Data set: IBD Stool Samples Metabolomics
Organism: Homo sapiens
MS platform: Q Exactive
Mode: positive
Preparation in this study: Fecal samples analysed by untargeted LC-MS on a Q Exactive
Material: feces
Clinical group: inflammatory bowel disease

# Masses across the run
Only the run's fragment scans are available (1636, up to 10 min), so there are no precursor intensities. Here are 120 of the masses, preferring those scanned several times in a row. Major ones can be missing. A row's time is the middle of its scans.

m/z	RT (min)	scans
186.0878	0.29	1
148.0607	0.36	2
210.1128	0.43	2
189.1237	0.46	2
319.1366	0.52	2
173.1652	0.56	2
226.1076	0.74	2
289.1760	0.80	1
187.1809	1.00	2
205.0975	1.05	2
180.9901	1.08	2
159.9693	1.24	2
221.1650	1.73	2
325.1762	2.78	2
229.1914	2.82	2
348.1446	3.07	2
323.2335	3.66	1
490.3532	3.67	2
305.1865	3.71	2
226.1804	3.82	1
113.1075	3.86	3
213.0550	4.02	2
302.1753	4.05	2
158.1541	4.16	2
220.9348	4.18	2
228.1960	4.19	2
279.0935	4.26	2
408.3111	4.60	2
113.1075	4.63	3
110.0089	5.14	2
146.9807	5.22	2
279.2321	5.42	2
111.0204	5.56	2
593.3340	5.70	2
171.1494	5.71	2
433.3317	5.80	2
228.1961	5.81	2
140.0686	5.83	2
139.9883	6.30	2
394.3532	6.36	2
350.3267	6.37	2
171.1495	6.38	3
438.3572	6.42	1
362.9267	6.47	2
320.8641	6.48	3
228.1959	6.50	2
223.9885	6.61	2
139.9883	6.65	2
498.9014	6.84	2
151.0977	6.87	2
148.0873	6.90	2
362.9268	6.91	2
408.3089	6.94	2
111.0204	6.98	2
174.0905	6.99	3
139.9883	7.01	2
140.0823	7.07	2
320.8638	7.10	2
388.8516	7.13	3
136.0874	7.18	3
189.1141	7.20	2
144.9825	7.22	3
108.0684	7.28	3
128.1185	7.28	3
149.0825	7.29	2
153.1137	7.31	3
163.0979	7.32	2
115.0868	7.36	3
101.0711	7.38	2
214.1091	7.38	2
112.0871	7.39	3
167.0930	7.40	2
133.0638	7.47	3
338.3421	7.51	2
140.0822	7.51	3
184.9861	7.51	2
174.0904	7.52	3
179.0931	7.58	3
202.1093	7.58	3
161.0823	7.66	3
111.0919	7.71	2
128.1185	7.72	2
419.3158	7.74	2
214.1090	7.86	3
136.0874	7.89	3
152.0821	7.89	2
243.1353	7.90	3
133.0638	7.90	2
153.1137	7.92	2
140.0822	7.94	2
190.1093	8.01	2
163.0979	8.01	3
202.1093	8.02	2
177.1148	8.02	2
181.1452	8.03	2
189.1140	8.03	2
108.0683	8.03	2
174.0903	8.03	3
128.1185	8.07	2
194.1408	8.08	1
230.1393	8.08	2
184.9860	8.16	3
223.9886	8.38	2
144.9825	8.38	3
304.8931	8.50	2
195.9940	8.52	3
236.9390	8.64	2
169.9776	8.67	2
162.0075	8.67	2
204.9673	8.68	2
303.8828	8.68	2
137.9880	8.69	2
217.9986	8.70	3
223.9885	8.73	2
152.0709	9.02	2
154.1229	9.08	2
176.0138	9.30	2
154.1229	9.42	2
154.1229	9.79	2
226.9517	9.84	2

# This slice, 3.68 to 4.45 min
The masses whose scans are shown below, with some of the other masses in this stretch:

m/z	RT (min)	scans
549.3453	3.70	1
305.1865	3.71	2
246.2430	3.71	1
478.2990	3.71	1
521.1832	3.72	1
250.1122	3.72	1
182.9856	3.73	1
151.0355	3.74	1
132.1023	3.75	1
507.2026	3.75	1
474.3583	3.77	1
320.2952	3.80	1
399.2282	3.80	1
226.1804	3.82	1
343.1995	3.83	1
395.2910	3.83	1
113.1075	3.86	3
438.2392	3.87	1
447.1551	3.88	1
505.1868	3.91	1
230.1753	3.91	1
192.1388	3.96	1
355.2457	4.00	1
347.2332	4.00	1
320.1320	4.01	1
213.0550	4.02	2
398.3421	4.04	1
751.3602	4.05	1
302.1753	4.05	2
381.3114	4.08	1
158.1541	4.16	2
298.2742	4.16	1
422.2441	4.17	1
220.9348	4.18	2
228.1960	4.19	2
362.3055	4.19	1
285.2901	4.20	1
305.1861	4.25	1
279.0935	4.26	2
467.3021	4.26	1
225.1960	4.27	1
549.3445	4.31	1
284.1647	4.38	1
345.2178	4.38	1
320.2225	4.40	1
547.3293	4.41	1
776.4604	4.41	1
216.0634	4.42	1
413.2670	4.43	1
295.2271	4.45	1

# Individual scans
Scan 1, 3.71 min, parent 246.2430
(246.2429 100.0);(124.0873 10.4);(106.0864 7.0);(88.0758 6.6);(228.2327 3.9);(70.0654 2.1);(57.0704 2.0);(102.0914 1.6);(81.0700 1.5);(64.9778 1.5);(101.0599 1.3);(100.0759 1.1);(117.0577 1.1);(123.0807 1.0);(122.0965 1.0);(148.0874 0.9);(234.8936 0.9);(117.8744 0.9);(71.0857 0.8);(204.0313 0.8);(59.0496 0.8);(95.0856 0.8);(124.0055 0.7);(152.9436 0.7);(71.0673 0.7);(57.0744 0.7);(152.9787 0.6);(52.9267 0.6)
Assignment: Ion formula C14H32NO2+; adduct and structure open. (p = 1.00). Class: Fatty Acyls.
Assigned peaks:
- 246.2429 C14H32NO2+ (precursor)
- 228.2327 C14H30NO+ (H2O lost)
- 101.0599 C5H9O2+
- 95.0856 C7H11+
- 81.0700 C6H9+
- 71.0857 C5H11+ (C9H21NO2 lost)
- 59.0496 C3H7O+ (C11H25NO lost)
- 57.0704 C4H9+ (C10H23NO2 lost)

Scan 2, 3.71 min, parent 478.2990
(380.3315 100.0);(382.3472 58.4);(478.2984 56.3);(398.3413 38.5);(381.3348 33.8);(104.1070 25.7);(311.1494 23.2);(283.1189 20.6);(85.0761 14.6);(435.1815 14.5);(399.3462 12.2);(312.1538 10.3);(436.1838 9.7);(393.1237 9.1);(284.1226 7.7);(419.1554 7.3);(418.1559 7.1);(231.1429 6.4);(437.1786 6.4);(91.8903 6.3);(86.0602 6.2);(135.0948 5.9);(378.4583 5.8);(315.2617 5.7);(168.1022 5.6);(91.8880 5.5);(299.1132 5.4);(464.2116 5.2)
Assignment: Tentative composition C27H44NO4S+. (p = 0.53).
Assigned peaks:
- 478.2984 C27H44NO4S+ (precursor)
- 398.3413 C27H44NO+ (SO3 lost)
- 382.3472 C27H44N+ (O4S lost)
- 380.3315 C27H42N+ (H2O4S lost)
- 168.1022 C9H14NO2+
- 104.1070 C5H14NO+
- 86.0602 C4H8NO+

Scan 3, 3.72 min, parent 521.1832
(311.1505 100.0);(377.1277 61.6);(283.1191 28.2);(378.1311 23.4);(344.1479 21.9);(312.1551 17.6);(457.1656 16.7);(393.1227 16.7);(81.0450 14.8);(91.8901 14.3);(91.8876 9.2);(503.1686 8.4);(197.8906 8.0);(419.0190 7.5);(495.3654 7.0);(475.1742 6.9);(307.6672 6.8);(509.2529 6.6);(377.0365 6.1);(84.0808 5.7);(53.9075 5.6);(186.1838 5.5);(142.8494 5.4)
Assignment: Low-mass fragments fit 84.0808 C5H10N+, 81.0450 C4H5N2+. Formula: undetermined. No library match.

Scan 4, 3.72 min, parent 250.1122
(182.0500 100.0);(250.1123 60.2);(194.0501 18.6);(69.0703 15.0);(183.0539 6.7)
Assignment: [M+H]+ of C11H15N5S; best candidate, uncertain: N-(3-methylbut-2-enyl)-2-methylsulfanyl-7H-purin-6-amine, CSc1nc(NCC=C(C)C)c2[nH]cnc2n1. (p = 0.62).
Structure candidates for C11H15N5S [M+H]+, most likely first:
- N-(3-methylbut-2-enyl)-2-methylsulfanyl-7H-purin-6-amine, CSc1nc(NCC=C(C)C)c2[nH]cnc2n1: 0.62
- none of these: 0.38
Assigned peaks:
- 250.1123 C11H16N5S+ (precursor)
- 194.0501 C7H8N5S+ (C4H8 lost)
- 182.0500 C6H8N5S+ (C5H8 lost)
- 69.0703 C5H9+ (C6H7N5S lost)

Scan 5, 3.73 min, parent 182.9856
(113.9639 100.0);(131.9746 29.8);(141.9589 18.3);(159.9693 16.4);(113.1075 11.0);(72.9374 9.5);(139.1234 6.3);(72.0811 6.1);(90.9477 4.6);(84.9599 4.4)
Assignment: Reads as inorganic or metal-containing ion. (p = 0.80)

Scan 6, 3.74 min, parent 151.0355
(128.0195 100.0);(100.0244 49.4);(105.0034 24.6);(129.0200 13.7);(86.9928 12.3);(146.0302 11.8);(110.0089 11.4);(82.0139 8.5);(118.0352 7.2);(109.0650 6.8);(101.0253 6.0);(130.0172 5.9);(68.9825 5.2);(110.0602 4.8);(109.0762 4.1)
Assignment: Likely magnesium adduct ion: MgC5H7N2O2+. (p = 0.79)

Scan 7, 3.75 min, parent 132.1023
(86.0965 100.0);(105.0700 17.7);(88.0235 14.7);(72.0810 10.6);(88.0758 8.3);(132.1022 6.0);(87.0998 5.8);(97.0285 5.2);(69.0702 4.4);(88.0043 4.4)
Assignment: Tentatively Leucine, CC(C)CC(N)C(=O)O or a related isomer (C6H13NO2, [M+H]+). (p = 0.68). Class: Carboxylic acids and derivatives.
Assigned peaks:
- 132.1022 C6H14NO2+ (precursor)
- 88.0758 C4H10NO+ (C2H4O lost)
- 86.0965 C5H12N+ (CH2O2 lost)
- 72.0810 C4H10N+ (C2H4O2 lost)
- 69.0702 C5H9+ (CH5NO2 lost)

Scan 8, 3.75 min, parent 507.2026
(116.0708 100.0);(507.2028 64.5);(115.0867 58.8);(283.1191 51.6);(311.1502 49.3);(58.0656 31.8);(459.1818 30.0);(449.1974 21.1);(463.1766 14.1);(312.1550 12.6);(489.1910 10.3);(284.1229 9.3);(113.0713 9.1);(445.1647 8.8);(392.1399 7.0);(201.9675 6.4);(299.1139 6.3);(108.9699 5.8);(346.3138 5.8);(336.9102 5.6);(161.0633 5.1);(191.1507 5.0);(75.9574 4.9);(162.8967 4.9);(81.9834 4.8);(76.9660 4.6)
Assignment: Likely formula C22H30N6O6S ([M+H]+, ion C22H31N6O6S+). (p = 0.80).
Structure candidates for C22H30N6O6S [M+H]+, most likely first:
- CCCc1nc(C)c2c(=O)[nH]c(-c3cc(S(=O)(=O)NCCNC(=O)C(C)O)ccc3OCC)nn12 (in silico): 0.20
- none of these: 0.80
Assigned peaks:
- 507.2028 C22H31N6O6S+ (precursor)
- 489.1910 C22H29N6O5S+ (H2O lost)
- 463.1766 C20H27N6O5S+ (C2H4O lost)
- 459.1818 C21H27N6O4S+ (CH4O2 lost)
- 449.1974 C20H29N6O4S+ (C2H2O2 lost)
- 445.1647 C20H25N6O4S+ (C2H6O2 lost)
- 392.1399 C17H22N5O4S+ (C5H9NO2 lost)
- 191.1507 C7H19N4O2+
- 161.0633 C7H13O2S+
- 116.0708 C5H10NO2+
- 115.0867 C5H11N2O+
- 113.0713 C5H9N2O+
- 58.0656 C3H8N+

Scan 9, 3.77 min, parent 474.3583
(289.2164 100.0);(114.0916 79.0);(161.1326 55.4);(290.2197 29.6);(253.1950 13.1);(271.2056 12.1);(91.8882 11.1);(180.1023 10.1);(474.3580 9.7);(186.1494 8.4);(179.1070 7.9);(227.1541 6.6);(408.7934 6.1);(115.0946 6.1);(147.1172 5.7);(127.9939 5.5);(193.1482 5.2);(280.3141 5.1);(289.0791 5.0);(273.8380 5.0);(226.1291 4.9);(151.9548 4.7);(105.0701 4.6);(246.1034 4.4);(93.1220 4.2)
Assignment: Ion formula C29H48NO4+; adduct and structure open. (p = 0.99). Class: Steroids and steroid derivatives.
Assigned peaks:
- 474.3580 C29H48NO4+ (precursor)
- 289.2164 C19H29O2+ (C10H19NO2 lost)
- 271.2056 C19H27O+
- 253.1950 C19H25+
- 186.1494 C10H20NO2+
- 180.1023 C10H14NO2+
- 179.1070 C11H15O2+
- 161.1326 C12H17+
- 147.1172 C11H15+
- 114.0916 C6H12NO+
- 105.0701 C8H9+

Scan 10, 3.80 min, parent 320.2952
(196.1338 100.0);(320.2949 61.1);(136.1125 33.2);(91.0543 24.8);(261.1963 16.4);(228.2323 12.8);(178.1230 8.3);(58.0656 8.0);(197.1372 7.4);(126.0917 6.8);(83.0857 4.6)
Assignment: Likely formula C21H38NO ([M]+, ion C21H38NO+).

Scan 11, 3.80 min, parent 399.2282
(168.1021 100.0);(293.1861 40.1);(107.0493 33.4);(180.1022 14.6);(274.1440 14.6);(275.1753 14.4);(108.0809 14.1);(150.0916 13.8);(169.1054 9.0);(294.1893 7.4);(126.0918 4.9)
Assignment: Likely formula C23H30N2O4 ([M+H]+, ion C23H31N2O4+). (p = 0.85).
Assigned peaks:
- 293.1861 C16H25N2O3+ (C7H6O lost)
- 275.1753 C16H23N2O2+ (C7H8O2 lost)
- 274.1440 C16H20NO3+ (C7H11NO lost)
- 180.1022 C10H14NO2+
- 168.1021 C9H14NO2+
- 150.0916 C9H12NO+
- 126.0918 C7H12NO+
- 108.0809 C7H10N+
- 107.0493 C7H7O+

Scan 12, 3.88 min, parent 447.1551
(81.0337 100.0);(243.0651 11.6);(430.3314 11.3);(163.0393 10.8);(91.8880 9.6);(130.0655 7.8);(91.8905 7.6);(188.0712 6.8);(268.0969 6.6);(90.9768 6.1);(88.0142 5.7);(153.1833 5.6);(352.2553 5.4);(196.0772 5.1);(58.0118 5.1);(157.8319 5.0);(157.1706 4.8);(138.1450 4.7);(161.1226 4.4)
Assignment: Tentative composition C25H23N2O6+. (p = 0.65).
Assigned peaks:
- 268.0969 C16H14NO3+ (C9H9NO3 lost)
- 243.0651 C14H11O4+
- 188.0712 C11H10NO2+
- 163.0393 C9H7O3+
- 130.0655 C9H8N+
- 81.0337 C5H5O+

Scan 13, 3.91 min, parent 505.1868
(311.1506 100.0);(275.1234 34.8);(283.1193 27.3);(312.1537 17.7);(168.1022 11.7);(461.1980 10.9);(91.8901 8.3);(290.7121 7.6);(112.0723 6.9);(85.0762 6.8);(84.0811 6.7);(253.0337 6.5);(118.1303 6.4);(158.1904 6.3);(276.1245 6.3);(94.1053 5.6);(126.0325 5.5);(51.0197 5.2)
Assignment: Tentative composition C22H29N6O6S+. (p = 0.59).
Assigned peaks:
- 461.1980 C21H29N6O4S+ (CO2 lost)
- 275.1234 C11H19N2O6+
- 168.1022 C9H14NO2+
- 85.0762 C4H9N2+
- 84.0811 C5H10N+

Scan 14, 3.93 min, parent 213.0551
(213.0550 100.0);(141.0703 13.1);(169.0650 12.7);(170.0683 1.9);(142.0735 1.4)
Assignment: Likely urolithin B, O=c1oc2cc(O)ccc2c2ccccc12 (C13H8O3, [M+H]+). (p = 0.81). Class: Coumarins and derivatives.
Structure candidates for C13H8O3 [M+H]+, most likely first:
- urolithin B, O=c1oc2cc(O)ccc2c2ccccc12: 0.81
- benzo[d][1,3]benzodioxepin-6-one, O=C1Oc2ccccc2-c2ccccc2O1: 0.04
- O=C1Oc2ccc(cc2)-c2cccc(c2)O1: 0.03
- none of these: 0.12
Assigned peaks:
- 213.0550 C13H9O3+ (precursor)
- 169.0650 C12H9O+ (CO2 lost)
- 141.0703 C11H9+ (C2O3 lost)

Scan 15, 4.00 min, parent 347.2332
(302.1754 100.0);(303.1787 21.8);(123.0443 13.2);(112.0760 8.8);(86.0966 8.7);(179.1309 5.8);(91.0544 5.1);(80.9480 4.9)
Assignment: Tentative composition C20H31N2O3+. (p = 0.83).
Structure candidates for C20H27NO3 [M+NH4]+, most likely first:
- Pipertipine, O=C(CCCCCC=Cc1ccc2c(c1)OCO2)N1CCCCC1: 0.19
- none of these: 0.81
Assigned peaks:
- 302.1754 C18H24NO3+ (C2H7N lost)
- 123.0443 C7H7O2+
- 112.0760 C6H10NO+
- 91.0544 C7H7+
- 86.0966 C5H12N+

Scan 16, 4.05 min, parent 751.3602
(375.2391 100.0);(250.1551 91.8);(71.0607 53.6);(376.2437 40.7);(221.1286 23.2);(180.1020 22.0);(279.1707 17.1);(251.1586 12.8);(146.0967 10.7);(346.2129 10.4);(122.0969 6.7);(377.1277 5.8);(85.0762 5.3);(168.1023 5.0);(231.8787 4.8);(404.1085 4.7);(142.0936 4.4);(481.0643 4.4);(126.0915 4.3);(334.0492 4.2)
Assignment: Low-mass fragments fit 146.0967 C10H12N+, 122.0969 C8H12N+, 85.0762 C4H9N2+, 71.0607 C3H7N2+. Formula: undetermined. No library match.

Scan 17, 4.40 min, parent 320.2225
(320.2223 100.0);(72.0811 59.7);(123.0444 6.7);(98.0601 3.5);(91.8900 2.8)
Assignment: Ion formula C19H30NO3+; adduct and structure open. A better scan would help confirm this. (p = 0.98).
Assigned peaks:
- 320.2223 C19H30NO3+ (precursor)
- 123.0444 C7H7O2+ (C12H23NO lost)
- 98.0601 C5H8NO+
- 72.0811 C4H10N+

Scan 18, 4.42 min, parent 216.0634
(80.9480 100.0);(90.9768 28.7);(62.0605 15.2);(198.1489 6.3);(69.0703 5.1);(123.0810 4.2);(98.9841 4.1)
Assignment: Tentative composition C5H15NO6P+. Some main peaks are unassigned, so the spectrum may be mixed.

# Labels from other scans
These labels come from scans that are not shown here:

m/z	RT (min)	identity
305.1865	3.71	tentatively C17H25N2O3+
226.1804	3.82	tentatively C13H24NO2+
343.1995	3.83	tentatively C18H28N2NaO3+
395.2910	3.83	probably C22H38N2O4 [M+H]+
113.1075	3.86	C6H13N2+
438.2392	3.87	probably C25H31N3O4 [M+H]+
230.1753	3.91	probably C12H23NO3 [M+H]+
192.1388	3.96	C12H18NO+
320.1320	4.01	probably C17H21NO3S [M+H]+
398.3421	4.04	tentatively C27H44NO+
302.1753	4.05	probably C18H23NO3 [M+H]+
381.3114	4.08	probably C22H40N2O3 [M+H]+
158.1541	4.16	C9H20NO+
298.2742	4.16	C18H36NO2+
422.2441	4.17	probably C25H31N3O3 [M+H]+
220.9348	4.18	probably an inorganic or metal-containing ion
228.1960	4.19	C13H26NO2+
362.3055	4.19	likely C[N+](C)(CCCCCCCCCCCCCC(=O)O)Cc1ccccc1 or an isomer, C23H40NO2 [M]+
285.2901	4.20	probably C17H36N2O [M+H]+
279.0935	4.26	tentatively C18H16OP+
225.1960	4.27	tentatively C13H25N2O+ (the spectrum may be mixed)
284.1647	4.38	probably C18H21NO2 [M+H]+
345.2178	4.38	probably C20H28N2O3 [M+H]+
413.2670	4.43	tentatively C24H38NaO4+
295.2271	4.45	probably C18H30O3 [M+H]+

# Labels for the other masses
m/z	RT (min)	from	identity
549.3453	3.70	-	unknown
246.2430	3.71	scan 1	C14H32NO2+
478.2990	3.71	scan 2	tentatively C27H44NO4S+
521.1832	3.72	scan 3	unknown
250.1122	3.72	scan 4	tentatively N-(3-methylbut-2-enyl)-2-methylsulfanyl-7H-purin-6-amine, C11H15N5S [M+H]+
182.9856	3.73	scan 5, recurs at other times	probably an inorganic or metal-containing ion (perhaps background, or a peak's tail)
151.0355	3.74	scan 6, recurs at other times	probably a magnesium adduct ion (perhaps background, or a peak's tail)
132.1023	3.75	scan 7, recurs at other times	tentatively Leucine or an isomer, C6H13NO2 [M+H]+ (perhaps background, or a peak's tail)
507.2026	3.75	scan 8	probably C22H30N6O6S [M+H]+
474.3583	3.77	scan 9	C29H48NO4+
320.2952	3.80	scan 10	probably C21H38NO [M]+
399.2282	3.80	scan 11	probably C23H30N2O4 [M+H]+
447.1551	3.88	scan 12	tentatively C25H23N2O6+
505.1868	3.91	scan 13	tentatively C22H29N6O6S+
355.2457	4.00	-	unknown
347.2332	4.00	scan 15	tentatively C20H31N2O3+
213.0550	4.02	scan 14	likely urolithin B, C13H8O3 [M+H]+
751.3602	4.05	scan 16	unknown
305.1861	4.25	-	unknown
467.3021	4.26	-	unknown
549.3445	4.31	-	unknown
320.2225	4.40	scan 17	probably C19H30NO3+
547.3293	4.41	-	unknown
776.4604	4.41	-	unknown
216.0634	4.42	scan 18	tentatively C5H15NO6P+ (the spectrum may be mixed)